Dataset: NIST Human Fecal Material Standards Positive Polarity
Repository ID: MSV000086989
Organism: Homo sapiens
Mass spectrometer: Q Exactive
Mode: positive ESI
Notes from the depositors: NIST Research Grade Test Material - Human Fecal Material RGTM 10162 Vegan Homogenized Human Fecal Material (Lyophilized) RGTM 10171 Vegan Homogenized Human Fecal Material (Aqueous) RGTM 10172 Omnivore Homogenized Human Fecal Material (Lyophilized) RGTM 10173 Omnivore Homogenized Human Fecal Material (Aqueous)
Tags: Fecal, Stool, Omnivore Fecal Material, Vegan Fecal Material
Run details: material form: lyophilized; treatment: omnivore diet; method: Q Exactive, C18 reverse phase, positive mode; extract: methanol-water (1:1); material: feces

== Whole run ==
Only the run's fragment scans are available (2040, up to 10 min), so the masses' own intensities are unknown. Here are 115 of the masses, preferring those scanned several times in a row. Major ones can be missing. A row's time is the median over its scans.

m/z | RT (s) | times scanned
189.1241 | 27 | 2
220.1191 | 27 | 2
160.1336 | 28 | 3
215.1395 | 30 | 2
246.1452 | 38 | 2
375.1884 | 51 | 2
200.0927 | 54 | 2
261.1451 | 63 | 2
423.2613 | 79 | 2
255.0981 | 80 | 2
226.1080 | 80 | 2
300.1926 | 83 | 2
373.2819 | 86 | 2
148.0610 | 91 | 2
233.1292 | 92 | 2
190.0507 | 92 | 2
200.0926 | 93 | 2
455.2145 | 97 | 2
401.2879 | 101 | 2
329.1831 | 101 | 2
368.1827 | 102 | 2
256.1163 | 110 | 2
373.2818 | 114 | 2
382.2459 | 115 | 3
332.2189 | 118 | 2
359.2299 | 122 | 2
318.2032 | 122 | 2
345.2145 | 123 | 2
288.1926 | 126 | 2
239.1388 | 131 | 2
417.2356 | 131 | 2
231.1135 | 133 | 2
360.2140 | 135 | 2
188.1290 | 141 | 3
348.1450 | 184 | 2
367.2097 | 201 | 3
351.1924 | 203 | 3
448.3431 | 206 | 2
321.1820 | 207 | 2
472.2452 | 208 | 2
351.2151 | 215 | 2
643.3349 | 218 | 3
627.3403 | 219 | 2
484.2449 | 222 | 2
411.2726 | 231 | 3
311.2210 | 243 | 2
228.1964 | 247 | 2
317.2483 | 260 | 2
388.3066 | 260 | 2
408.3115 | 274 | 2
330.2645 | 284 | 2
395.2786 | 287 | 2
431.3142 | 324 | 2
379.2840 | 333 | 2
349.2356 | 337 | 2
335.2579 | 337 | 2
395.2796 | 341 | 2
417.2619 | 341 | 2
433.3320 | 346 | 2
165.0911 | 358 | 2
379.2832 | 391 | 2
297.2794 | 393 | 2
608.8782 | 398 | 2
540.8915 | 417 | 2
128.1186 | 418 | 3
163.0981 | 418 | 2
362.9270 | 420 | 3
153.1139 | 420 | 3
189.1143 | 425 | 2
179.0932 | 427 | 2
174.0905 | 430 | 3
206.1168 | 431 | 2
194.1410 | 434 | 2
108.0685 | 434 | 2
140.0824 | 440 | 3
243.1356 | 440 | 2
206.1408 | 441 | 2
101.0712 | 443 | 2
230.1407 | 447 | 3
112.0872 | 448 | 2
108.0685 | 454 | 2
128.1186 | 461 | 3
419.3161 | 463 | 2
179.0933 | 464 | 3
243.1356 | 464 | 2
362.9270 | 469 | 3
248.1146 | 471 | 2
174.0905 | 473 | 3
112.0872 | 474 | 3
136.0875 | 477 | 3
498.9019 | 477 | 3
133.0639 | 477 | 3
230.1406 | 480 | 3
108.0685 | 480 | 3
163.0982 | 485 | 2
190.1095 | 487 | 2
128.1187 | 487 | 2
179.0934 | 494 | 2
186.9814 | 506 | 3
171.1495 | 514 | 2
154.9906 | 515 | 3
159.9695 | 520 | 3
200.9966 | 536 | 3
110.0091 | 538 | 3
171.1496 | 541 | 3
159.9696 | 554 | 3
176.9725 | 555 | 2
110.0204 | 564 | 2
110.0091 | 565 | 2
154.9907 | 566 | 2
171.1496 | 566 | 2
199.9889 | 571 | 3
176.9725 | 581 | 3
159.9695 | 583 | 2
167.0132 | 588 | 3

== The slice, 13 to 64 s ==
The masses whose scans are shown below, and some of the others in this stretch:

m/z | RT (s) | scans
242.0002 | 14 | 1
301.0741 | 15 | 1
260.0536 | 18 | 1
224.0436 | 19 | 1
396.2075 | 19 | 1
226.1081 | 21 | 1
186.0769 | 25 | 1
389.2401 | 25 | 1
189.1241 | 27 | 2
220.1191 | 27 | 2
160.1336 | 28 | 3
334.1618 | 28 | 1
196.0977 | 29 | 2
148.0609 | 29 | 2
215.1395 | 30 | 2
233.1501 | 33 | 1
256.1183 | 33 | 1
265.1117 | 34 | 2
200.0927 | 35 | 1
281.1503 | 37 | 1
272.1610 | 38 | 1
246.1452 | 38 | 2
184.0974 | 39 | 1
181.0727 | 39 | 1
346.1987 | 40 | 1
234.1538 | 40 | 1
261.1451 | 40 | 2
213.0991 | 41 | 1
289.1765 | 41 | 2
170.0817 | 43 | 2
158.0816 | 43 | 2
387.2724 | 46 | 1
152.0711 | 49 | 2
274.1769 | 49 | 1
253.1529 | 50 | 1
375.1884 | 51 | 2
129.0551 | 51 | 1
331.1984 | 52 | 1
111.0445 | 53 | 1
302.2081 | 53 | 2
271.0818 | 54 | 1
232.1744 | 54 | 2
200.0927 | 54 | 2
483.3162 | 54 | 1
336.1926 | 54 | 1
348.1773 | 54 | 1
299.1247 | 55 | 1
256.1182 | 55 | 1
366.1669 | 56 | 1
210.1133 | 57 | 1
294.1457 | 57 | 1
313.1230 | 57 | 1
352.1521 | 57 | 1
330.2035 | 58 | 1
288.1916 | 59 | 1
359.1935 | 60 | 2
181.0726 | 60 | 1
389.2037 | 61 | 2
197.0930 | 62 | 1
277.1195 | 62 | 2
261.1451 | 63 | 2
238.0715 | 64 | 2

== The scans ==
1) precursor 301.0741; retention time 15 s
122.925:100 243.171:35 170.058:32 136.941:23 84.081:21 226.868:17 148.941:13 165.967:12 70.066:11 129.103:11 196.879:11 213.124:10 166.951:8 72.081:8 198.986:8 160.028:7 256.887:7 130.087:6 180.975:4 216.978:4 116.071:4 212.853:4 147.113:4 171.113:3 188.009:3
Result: By mass alone: 84.081 C5H10N+, 72.081 C4H10N+, 70.066 C4H8N+. Possible markers: 84.081 (lysine or pipecolate immonium). Formula: undetermined. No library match.

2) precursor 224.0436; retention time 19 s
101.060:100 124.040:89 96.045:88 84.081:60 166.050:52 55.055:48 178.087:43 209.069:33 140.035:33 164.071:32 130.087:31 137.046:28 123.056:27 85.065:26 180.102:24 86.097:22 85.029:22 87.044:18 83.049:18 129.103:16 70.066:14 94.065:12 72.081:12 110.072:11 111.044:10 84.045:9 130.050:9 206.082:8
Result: Tentative composition C7H11KN3O3+. This ion alone may not settle the call. Estimated probability 0.75.
Assigned peaks: 55.055: C4H7+; 70.066: C4H8N+; 72.081: C4H10N+; 83.049: C5H7O+; 84.045: C4H6NO+; 84.081: C5H10N+; 85.029: C4H5O2+; 85.065: C5H9O+; 87.044: C4H7O2+; 94.065: C6H8N+; 96.045: C5H6NO+; 101.060: C5H9O2+; 110.072: C5H8N3+; 111.044: C6H7O2+; 123.056: C6H7N2O+; 124.040: C6H6NO2+; 130.050: C5H8NO3+ loss of C2H3KN2; 140.035: C6H6NO3+ loss of CH5KN2

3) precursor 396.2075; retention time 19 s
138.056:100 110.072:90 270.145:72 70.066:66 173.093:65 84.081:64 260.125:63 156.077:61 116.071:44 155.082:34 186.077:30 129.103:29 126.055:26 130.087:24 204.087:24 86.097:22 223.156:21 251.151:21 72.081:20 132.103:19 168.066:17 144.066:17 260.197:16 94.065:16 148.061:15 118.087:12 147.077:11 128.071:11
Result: By mass alone: 173.093 C7H13N2O3+, 168.066 C8H10NO3+, 156.077 C6H10N3O2+, 155.082 C7H11N2O2+, 148.061 C5H10NO4+, 147.077 C5H11N2O3+, 144.066 C6H10NO3+, 138.056 C7H8NO2+, 132.103 C6H14NO2+, 130.087 C6H12NO2+, 129.103 C6H13N2O+, 128.071 C6H10NO2+, 126.055 C6H8NO2+, 118.087 C5H12NO2+, 116.071 C5H10NO2+, 110.072 C5H8N3+, 94.065 C6H8N+, 86.097 C5H12N+, 84.081 C5H10N+, 72.081 C4H10N+, 70.066 C4H8N+. Possible markers: 110.072 (histidine immonium), 86.097 (leucine or isoleucine immonium), 84.081 (lysine or pipecolate immonium). Formula: undetermined. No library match.

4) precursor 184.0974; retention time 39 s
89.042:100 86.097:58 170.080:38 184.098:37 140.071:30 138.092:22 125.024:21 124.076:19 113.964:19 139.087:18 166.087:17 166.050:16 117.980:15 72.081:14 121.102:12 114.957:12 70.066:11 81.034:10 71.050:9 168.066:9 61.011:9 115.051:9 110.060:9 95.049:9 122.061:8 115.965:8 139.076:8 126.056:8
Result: Ion formula C9H14NO3+; adduct and structure open. This scan alone may not settle the call.

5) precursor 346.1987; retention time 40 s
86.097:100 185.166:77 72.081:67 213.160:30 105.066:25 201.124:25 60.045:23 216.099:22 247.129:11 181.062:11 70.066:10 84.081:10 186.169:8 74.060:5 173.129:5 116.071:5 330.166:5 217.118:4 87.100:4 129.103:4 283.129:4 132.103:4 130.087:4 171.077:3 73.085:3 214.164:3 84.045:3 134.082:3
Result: C15H28N3O6+; most likely C15H27N3O6 as [M+H]+. No structure assigned. Estimated probability 0.99. Class: Polypeptides.
Assigned peaks: 60.045: C2H6NO+; 70.066: C4H8N+; 72.081: C4H10N+; 74.060: C3H8NO+; 84.081: C5H10N+; 86.097: C5H12N+; 105.066: C3H9N2O2+; 116.071: C5H10NO2+; 129.103: C6H13N2O+; 173.129: C8H17N2O2+; 181.062: C8H9N2O3+; 185.166: C10H21N2O+; 201.124: C9H17N2O3+; 213.160: C11H21N2O2+; 216.099: C8H14N3O4+; 217.118: C9H17N2O4+; 247.129: C10H19N2O5+ loss of C5H9NO; 330.166: C14H24N3O6+ loss of CH4
Ranked candidates for C15H27N3O6 [M+H]+: Val-Leu-Asp, CC(C)CC(NC(=O)C(N)C(C)C)C(=O)NC(CC(=O)O)C(=O)O (0.11); Val-Ile-Asp, CCC(C)C(NC(=O)C(N)C(C)C)C(=O)NC(CC(=O)O)C(=O)O (0.05); Leu-Val-Asp, CC(C)CC(N)C(=O)NC(C(=O)NC(CC(=O)O)C(=O)O)C(C)C (0.03); none of these (0.81)

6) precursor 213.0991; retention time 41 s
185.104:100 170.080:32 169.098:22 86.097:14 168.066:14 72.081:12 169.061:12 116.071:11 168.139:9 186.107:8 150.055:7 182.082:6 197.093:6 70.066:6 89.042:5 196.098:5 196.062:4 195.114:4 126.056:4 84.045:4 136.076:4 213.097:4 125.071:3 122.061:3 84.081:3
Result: Tentatively CN(C=O)c1c(N)n(C)c(=O)n(C)c1=O (C8H12N4O3, [M+H]+). Estimated probability 0.52.
Assigned peaks: 70.066: C4H8N+; 72.081: C4H10N+; 86.097: C5H12N+; 116.071: C5H10NO2+ loss of C3H3N3O; 126.056: C6H8NO2+ loss of C2H5N3O; 169.061: C7H9N2O3+ loss of CH4N2; 170.080: C6H10N4O2+•; 185.104: C7H13N4O2+ loss of CO; 213.097: C8H13N4O3+ (precursor)
Ranked candidates for C8H12N4O3 [M+H]+: CN(C=O)c1c(N)n(C)c(=O)n(C)c1=O (0.52); none of these (0.48)

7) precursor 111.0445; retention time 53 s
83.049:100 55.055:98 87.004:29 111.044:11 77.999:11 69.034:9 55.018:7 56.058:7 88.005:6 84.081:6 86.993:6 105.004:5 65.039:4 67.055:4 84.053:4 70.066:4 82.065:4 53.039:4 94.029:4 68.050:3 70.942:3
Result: C6H7O2+; most likely C6H6O2 as [M+H]+. No structure assigned. Estimated probability 0.77.
Assigned peaks: 55.018: C3H3O+ loss of C3H4O; 55.055: C4H7+ loss of C2O2; 65.039: C5H5+ loss of CH2O2; 67.055: C5H7+ loss of CO2; 69.034: C4H5O+ loss of C2H2O; 83.049: C5H7O+ loss of CO; 111.044: C6H7O2+ (precursor)

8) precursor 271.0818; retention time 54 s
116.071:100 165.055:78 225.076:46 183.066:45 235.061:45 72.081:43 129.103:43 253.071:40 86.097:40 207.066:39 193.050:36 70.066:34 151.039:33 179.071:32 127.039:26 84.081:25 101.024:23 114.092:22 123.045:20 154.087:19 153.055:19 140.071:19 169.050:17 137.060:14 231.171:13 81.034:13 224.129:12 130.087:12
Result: Neutral losses: H2O to 253.071, 2 H2O to 235.061, CH2O2 to 225.076, CH2O2 + H2O to 207.066. By mass alone: 169.050 C8H9O4+, 153.055 C8H9O3+, 140.071 C7H10NO2+, 137.060 C8H9O2+, 127.039 C6H7O3+, 123.045 C7H7O2+, 116.071 C5H10NO2+, 101.024 C4H5O3+, 84.081 C5H10N+, 81.034 C5H5O+, 70.066 C4H8N+. Possible markers: 84.081 (lysine or pipecolate immonium), 70.066 (proline immonium). Formula: undetermined. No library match.

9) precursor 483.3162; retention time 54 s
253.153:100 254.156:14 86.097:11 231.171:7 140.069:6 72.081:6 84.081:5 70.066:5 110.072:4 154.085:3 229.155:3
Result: Tentative composition C22H44N4NaO6+. Estimated probability 0.88. Class: Carboxylic acids and derivatives.
Assigned peaks: 70.066: C4H8N+; 72.081: C4H10N+; 84.081: C5H10N+; 86.097: C5H12N+; 140.069: C5H11NNaO2+; 231.171: C11H23N2O3+; 253.153: C11H22N2NaO3+

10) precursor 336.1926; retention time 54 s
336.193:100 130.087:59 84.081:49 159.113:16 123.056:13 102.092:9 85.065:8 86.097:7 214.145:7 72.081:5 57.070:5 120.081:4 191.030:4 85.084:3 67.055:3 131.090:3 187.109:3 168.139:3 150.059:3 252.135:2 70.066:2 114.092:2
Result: C17H26N3O4+; most likely C17H25N3O4 as [M+H]+. No structure assigned. Estimated probability 0.73.
Assigned peaks: 57.070: C4H9+; 67.055: C5H7+; 72.081: C4H10N+; 84.081: C5H10N+; 85.065: C5H9O+; 86.097: C5H12N+; 102.092: C5H12NO+; 120.081: C8H10N+; 123.056: C6H7N2O+; 130.087: C6H12NO2+; 159.113: C7H15N2O2+; 168.139: C10H18NO+; 187.109: C8H15N2O3+; 214.145: C11H20NO3+; 252.135: C12H18N3O3+ loss of C5H8O; 336.193: C17H26N3O4+ (precursor)

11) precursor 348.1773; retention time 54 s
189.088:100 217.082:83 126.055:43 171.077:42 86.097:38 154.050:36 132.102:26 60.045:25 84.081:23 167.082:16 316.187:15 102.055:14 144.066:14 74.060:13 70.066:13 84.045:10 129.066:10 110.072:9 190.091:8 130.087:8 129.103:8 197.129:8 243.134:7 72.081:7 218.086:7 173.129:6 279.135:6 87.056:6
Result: C14H26N3O7+; most likely C14H25N3O7 as [M+H]+. No structure assigned. Estimated probability 0.97.
Assigned peaks: 60.045: C2H6NO+; 70.066: C4H8N+; 72.081: C4H10N+; 74.060: C3H8NO+; 84.045: C4H6NO+; 84.081: C5H10N+; 86.097: C5H12N+; 87.056: C3H7N2O+; 102.055: C4H8NO2+; 110.072: C5H8N3+; 126.055: C6H8NO2+; 129.066: C5H9N2O2+; 129.103: C6H13N2O+; 130.087: C6H12NO2+; 132.102: C6H14NO2+; 144.066: C6H10NO3+; 154.050: C7H8NO3+; 167.082: C8H11N2O2+; 171.077: C7H11N2O3+; 173.129: C8H17N2O2+; 189.088: C7H13N2O4+; 197.129: C10H17N2O2+; 217.082: C8H13N2O5+; 243.134: C11H19N2O4+
Ranked candidates for C14H25N3O7 [M+H]+: Ser-Glu-Leu, CC(C)CC(NC(=O)C(CCC(=O)O)NC(=O)C(N)CO)C(=O)O (0.24); Ser-Glu-Ile, CCC(C)C(NC(=O)C(CCC(=O)O)NC(=O)C(N)CO)C(=O)O (0.07); none of these (0.69)

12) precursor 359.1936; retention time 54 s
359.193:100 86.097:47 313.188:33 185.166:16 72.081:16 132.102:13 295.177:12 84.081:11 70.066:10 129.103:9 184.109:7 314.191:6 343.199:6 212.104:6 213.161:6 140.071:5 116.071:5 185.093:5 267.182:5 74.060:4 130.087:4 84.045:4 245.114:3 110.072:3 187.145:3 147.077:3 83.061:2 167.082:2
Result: Tentative composition C15H27N4O6+. This scan alone may not settle the call. Estimated probability 0.67.
Assigned peaks: 70.066: C4H8N+; 72.081: C4H10N+; 74.060: C3H8NO+; 83.061: C4H7N2+; 84.045: C4H6NO+; 84.081: C5H10N+; 86.097: C5H12N+; 110.072: C5H8N3+; 116.071: C5H10NO2+; 129.103: C6H13N2O+; 130.087: C6H12NO2+; 132.102: C6H14NO2+; 140.071: C7H10NO2+; 147.077: C5H11N2O3+; 167.082: C8H11N2O2+; 184.109: C8H14N3O2+; 185.093: C8H13N2O3+; 185.166: C10H21N2O+; 187.145: C9H19N2O2+; 212.104: C9H14N3O3+; 213.161: C11H21N2O2+; 245.114: C10H17N2O5+; 295.177: C14H23N4O3+ loss of CH2O2 + H2O; 313.188: C14H25N4O4+ loss of CH2O2; 359.193: C15H27N4O6+ (precursor)

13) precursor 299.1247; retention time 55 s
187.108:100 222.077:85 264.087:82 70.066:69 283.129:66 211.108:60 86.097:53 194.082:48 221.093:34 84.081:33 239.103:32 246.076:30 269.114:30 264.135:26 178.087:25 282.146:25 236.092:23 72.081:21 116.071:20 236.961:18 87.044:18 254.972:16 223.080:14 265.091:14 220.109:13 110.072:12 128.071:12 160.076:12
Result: Tentative composition C13H19N2O6+. This scan alone may not settle the call. Estimated probability 0.76.
Assigned peaks: 70.066: C4H8N+; 72.081: C4H10N+; 84.081: C5H10N+; 86.097: C5H12N+; 87.044: C4H7O2+; 116.071: C5H10NO2+; 128.071: C6H10NO2+; 160.076: C10H10NO+; 178.087: C10H12NO2+; 187.108: C8H15N2O3+; 194.082: C10H12NO3+; 211.108: C10H15N2O3+ loss of C3H4O3; 221.093: C11H13N2O3+ loss of C2H6O3; 222.077: C11H12NO4+ loss of C2H7NO2; 236.092: C12H14NO4+ loss of CH5NO2; 239.103: C11H15N2O4+ loss of C2H4O2; 246.076: C13H12NO4+ loss of 2 H2O + NH3; 264.087: C13H14NO5+ loss of H2O + NH3; 269.114: C12H17N2O5+ loss of CH2O

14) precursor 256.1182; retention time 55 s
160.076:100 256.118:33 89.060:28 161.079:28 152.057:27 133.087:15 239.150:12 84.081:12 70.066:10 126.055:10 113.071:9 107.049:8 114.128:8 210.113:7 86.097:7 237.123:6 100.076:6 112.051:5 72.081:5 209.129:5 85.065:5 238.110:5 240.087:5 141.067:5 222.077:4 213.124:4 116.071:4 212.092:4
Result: Candidate ion formulas, none certain: C12H18NO5+ 0.78. If right, neutral C12H17NO5, [M+H]+. Under C12H18NO5+: peaks explained: 240.087 C11H14NO5+, 222.077 C11H12NO4+, 210.113 C11H16NO3+, 160.076 C10H10NO+, 133.087 C6H13O3+, 126.055 C6H8NO2+, 107.049 C7H7O+, 100.076 C5H10NO+, 89.060 C4H9O2+, 86.097 C5H12N+, 85.065 C5H9O+, 84.081 C5H10N+, 72.081 C4H10N+, 70.066 C4H8N+. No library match.

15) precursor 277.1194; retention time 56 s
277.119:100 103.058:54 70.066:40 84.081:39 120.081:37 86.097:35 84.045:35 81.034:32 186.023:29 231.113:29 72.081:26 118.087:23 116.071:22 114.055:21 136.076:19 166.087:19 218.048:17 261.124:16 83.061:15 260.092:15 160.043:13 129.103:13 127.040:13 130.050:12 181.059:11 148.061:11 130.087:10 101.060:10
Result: Tentative composition C14H17N2O4+. This scan alone may not settle the call. Estimated probability 0.78.
Assigned peaks: 70.066: C4H8N+; 72.081: C4H10N+; 81.034: C5H5O+; 83.061: C4H7N2+; 84.045: C4H6NO+; 84.081: C5H10N+; 86.097: C5H12N+; 101.060: C5H9O2+; 114.055: C5H8NO2+; 116.071: C5H10NO2+; 118.087: C5H12NO2+; 120.081: C8H10N+; 127.040: C6H7O3+; 129.103: C6H13N2O+; 130.050: C5H8NO3+; 130.087: C6H12NO2+; 136.076: C8H10NO+; 148.061: C5H10NO4+; 166.087: C9H12NO2+; 231.113: C13H15N2O2+ loss of CH2O2; 260.092: C14H14NO4+ loss of NH3; 277.119: C14H17N2O4+ (precursor)

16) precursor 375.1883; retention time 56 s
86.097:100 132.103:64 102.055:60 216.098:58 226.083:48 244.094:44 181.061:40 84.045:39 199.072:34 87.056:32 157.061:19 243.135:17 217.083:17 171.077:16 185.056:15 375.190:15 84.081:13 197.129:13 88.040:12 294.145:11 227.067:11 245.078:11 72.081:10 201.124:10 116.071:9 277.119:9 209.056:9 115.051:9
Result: C15H27N4O7+; most likely C15H26N4O7 as [M+H]+. No structure assigned. Estimated probability 1.00.
Assigned peaks: 72.081: C4H10N+; 84.045: C4H6NO+; 84.081: C5H10N+; 86.097: C5H12N+; 87.056: C3H7N2O+; 88.040: C3H6NO2+; 102.055: C4H8NO2+; 115.051: C4H7N2O2+; 116.071: C5H10NO2+; 132.103: C6H14NO2+; 157.061: C6H9N2O3+; 171.077: C7H11N2O3+; 181.061: C8H9N2O3+; 185.056: C7H9N2O4+; 197.129: C10H17N2O2+; 199.072: C8H11N2O4+; 201.124: C9H17N2O3+; 216.098: C8H14N3O4+; 217.083: C8H13N2O5+; 226.083: C9H12N3O4+; 227.067: C9H11N2O5+; 243.135: C11H19N2O4+; 244.094: C9H14N3O5+; 245.078: C9H13N2O6+; 277.119: C14H17N2O4+; 294.145: C14H20N3O4+; 375.190: C15H27N4O7+ (precursor)
Ranked candidates for C15H26N4O7 [M+H]+: Asn-Glu-Ile, CCC(C)C(NC(=O)C(CCC(=O)O)NC(=O)C(N)CC(N)=O)C(=O)O (0.09); Asn-Glu-Leu, CC(C)CC(NC(=O)C(CCC(=O)O)NC(=O)C(N)CC(N)=O)C(=O)O (0.06); none of these (0.85)

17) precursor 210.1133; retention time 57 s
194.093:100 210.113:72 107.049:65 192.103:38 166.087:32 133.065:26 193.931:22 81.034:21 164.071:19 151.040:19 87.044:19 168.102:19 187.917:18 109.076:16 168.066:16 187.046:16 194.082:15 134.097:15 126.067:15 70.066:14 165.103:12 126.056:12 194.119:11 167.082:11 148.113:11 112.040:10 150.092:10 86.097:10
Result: C11H16NO3+; most likely C11H15NO3 as [M+H]+. No structure assigned. Estimated probability 0.80.
Assigned peaks: 70.066: C4H8N+; 81.034: C5H5O+; 86.097: C5H12N+; 87.044: C4H7O2+; 107.049: C7H7O+; 112.040: C5H6NO2+ loss of C6H10O; 126.056: C6H8NO2+ loss of C5H8O; 133.065: C9H9O+ loss of C2H7NO2; 134.097: C9H12N+ loss of C2H4O3; 148.113: C10H14N+ loss of CH2O3; 150.092: C9H12NO+ loss of C2H4O2; 151.040: C8H7O3+ loss of C3H9N; 164.071: C9H10NO2+ loss of C2H6O; 166.087: C9H12NO2+ loss of C2H4O; 168.066: C8H10NO3+ loss of C3H6; 168.102: C9H14NO2+ loss of C2H2O; 192.103: C11H14NO2+ loss of H2O; 194.082: C10H12NO3+ loss of CH4; 210.113: C11H16NO3+ (precursor)

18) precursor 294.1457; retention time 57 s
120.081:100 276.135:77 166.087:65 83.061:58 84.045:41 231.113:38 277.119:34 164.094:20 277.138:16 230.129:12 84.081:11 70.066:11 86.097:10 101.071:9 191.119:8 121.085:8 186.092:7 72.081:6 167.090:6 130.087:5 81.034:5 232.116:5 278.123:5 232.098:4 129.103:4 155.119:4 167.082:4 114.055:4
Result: Tentatively Gln-Phe, NC(=O)CCC(N)C(=O)NC(Cc1ccccc1)C(=O)O or a related isomer (C14H19N3O4, [M+H]+). Estimated probability 0.67. Class: Carboxylic acids and derivatives.
Assigned peaks: 70.066: C4H8N+; 72.081: C4H10N+; 81.034: C5H5O+; 83.061: C4H7N2+; 84.045: C4H6NO+; 84.081: C5H10N+; 86.097: C5H12N+; 101.071: C4H9N2O+; 120.081: C8H10N+; 129.103: C6H13N2O+; 130.087: C6H12NO2+; 155.119: C8H15N2O+; 166.087: C9H12NO2+; 167.082: C8H11N2O2+; 186.092: C12H12NO+; 191.119: C11H15N2O+; 230.129: C13H16N3O+ loss of CH2O2 + H2O; 231.113: C13H15N2O2+ loss of CH5NO2; 232.098: C13H14NO3+ loss of CH6N2O; 276.135: C14H18N3O3+ loss of H2O; 277.119: C14H17N2O4+ loss of NH3

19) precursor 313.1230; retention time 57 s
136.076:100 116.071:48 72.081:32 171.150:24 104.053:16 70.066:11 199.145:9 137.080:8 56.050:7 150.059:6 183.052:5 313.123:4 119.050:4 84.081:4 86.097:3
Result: Likely Tyr-Met, CSCCC(NC(=O)C(N)Cc1ccc(O)cc1)C(=O)O or a close isomer (C14H20N2O4S, [M+H]+). Estimated probability 0.72. Class: Carboxylic acids and derivatives.
Assigned peaks: 56.050: C3H6N+; 70.066: C4H8N+; 72.081: C4H10N+; 84.081: C5H10N+; 104.053: C4H10NS+; 116.071: C5H10NO2+; 119.050: C8H7O+; 136.076: C8H10NO+; 150.059: C5H12NO2S+; 199.145: C10H19N2O2+; 313.123: C14H21N2O4S+ (precursor)

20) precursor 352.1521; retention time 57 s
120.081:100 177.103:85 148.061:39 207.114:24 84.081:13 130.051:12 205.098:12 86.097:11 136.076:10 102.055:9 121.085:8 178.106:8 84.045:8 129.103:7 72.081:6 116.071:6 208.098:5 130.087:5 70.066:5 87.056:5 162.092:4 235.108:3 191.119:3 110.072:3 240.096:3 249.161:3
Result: Tentatively Gly-Phe-Glu, NCC(=O)NC(Cc1ccccc1)C(=O)NC(CCC(=O)O)C(=O)O or a related isomer (C16H21N3O6, [M+H]+). Estimated probability 0.62. Class: Carboxylic acids and derivatives.
Assigned peaks: 70.066: C4H8N+; 72.081: C4H10N+; 84.045: C4H6NO+; 84.081: C5H10N+; 86.097: C5H12N+; 87.056: C3H7N2O+; 102.055: C4H8NO2+; 116.071: C5H10NO2+; 120.081: C8H10N+; 129.103: C6H13N2O+; 130.051: C5H8NO3+; 130.087: C6H12NO2+; 136.076: C8H10NO+; 148.061: C5H10NO4+; 177.103: C10H13N2O+; 205.098: C11H13N2O2+; 207.114: C11H15N2O2+; 208.098: C11H14NO3+

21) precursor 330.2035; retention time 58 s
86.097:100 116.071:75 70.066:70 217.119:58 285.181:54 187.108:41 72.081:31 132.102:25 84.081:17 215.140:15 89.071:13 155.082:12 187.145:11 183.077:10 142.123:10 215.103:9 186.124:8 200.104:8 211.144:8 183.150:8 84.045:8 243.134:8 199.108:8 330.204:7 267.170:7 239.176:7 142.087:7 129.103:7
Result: Tentatively Ile-Thr-Pro, CCC(C)C(N)C(=O)NC(C(=O)N1CCCC1C(=O)O)C(C)O or a related isomer (C15H27N3O5, [M+H]+). Estimated probability 0.51. Class: Carboxylic acids and derivatives.
Assigned peaks: 70.066: C4H8N+; 72.081: C4H10N+; 84.045: C4H6NO+; 84.081: C5H10N+; 86.097: C5H12N+; 89.071: C3H9N2O+; 116.071: C5H10NO2+; 129.103: C6H13N2O+; 132.102: C6H14NO2+; 142.087: C7H12NO2+; 142.123: C8H16NO+; 155.082: C7H11N2O2+; 183.077: C8H11N2O3+; 183.150: C10H19N2O+; 186.124: C8H16N3O2+; 187.108: C8H15N2O3+; 187.145: C9H19N2O2+; 199.108: C9H15N2O3+; 200.104: C8H14N3O3+; 211.144: C11H19N2O2+; 215.103: C9H15N2O4+; 215.140: C10H19N2O3+; 217.119: C9H17N2O4+; 239.176: C13H23N2O2+ loss of C2H5NO3; 243.134: C11H19N2O4+ loss of C4H9NO; 267.170: C14H23N2O3+ loss of CH5NO2; 285.181: C14H25N2O4+ loss of CH3NO; 330.204: C15H28N3O5+ (precursor)
Ranked candidates for C15H27N3O5 [M+H]+: Ile-Thr-Pro, CCC(C)C(N)C(=O)NC(C(=O)N1CCCC1C(=O)O)C(C)O (0.09); Leu-Thr-Pro, CC(C)CC(N)C(=O)NC(C(=O)N1CCCC1C(=O)O)C(C)O (0.07); none of these (0.84)

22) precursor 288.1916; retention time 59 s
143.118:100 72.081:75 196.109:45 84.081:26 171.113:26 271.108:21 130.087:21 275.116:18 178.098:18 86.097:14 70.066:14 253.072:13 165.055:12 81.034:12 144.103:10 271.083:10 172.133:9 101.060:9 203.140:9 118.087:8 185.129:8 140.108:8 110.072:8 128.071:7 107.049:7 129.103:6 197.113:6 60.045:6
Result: By mass alone: 172.133 C9H18NO2+, 171.113 C8H15N2O2+, 144.103 C7H14NO2+, 143.118 C7H15N2O+, 140.108 C8H14NO+, 130.087 C6H12NO2+, 129.103 C6H13N2O+, 128.071 C6H10NO2+, 118.087 C5H12NO2+, 110.072 C5H8N3+, 101.060 C5H9O2+, 86.097 C5H12N+, 84.081 C5H10N+, 81.034 C5H5O+, 72.081 C4H10N+, 70.066 C4H8N+, 60.045 C2H6NO+. Possible markers: 84.081 (lysine or pipecolate immonium). Formula: undetermined. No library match.

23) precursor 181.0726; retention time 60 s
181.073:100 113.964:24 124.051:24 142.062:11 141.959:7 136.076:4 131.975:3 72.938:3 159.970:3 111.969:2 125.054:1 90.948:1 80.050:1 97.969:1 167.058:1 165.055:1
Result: Ion formula C7H9N4O2+; adduct and structure open.

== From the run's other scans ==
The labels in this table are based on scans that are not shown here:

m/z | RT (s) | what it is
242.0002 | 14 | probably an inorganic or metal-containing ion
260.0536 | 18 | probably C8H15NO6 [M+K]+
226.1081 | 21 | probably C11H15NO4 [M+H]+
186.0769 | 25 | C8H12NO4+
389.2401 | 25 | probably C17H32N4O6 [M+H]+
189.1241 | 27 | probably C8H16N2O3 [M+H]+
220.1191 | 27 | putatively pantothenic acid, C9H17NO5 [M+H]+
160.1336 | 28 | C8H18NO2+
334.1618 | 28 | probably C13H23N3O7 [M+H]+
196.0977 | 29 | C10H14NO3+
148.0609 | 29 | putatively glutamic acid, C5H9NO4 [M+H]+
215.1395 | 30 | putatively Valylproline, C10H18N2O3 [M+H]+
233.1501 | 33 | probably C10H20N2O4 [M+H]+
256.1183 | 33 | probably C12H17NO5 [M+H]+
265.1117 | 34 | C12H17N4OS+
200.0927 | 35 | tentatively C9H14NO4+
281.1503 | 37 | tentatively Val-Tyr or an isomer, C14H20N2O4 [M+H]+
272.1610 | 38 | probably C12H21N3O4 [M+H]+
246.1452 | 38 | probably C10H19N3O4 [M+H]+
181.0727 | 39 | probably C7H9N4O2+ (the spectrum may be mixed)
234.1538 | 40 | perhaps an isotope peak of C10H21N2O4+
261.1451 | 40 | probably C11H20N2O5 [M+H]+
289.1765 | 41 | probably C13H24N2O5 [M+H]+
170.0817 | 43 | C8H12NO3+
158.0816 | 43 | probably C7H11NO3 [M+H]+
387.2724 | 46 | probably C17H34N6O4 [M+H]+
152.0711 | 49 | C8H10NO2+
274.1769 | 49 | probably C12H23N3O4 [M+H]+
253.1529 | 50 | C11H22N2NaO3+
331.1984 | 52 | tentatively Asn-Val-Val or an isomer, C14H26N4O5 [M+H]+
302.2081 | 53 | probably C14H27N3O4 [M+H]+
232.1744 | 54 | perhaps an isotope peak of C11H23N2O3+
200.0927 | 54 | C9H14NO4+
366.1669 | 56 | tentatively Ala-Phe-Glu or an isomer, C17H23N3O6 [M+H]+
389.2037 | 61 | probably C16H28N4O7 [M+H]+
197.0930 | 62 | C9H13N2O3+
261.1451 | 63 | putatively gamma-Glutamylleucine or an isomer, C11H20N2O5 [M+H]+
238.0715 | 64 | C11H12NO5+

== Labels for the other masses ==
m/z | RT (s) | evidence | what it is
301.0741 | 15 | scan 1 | unassigned
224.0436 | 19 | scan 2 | tentatively C7H11KN3O3+
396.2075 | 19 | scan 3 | unassigned
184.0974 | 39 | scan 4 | probably C9H14NO3+
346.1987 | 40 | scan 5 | probably C15H27N3O6 [M+H]+
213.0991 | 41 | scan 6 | tentatively CN(C=O)c1c(N)n(C)c(=O)n(C)c1=O, C8H12N4O3 [M+H]+
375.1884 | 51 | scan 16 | probably C15H26N4O7 [M+H]+
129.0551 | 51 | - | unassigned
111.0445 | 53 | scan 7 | probably C6H6O2 [M+H]+
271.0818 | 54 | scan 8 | unassigned
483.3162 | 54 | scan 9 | tentatively C22H44N4NaO6+
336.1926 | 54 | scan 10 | probably C17H25N3O4 [M+H]+
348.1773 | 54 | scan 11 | probably C14H25N3O7 [M+H]+
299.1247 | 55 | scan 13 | tentatively C13H19N2O6+
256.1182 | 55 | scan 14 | unassigned
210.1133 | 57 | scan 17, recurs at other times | probably C11H15NO3 [M+H]+ (perhaps background, or a peak's tail)
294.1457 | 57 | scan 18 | tentatively Gln-Phe or an isomer, C14H19N3O4 [M+H]+
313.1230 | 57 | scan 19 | likely Tyr-Met or an isomer, C14H20N2O4S [M+H]+
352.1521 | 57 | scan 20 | tentatively Gly-Phe-Glu or an isomer, C16H21N3O6 [M+H]+
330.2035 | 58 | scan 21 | tentatively Ile-Thr-Pro or an isomer, C15H27N3O5 [M+H]+
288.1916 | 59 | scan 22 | unassigned
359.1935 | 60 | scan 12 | tentatively C15H27N4O6+
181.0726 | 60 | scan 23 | probably C7H9N4O2+
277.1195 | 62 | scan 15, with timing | probably [M+H-NH3]+ of the molecule that gives 294.1457 (tentatively Gln-Phe or an isomer)

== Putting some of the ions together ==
- At 57 s, 2 masses probably come from one molecule, tentatively Gln-Phe or an isomer (C14H19N3O4): 294.1457 [M+H]+ and 277.1195 [M+H-NH3]+.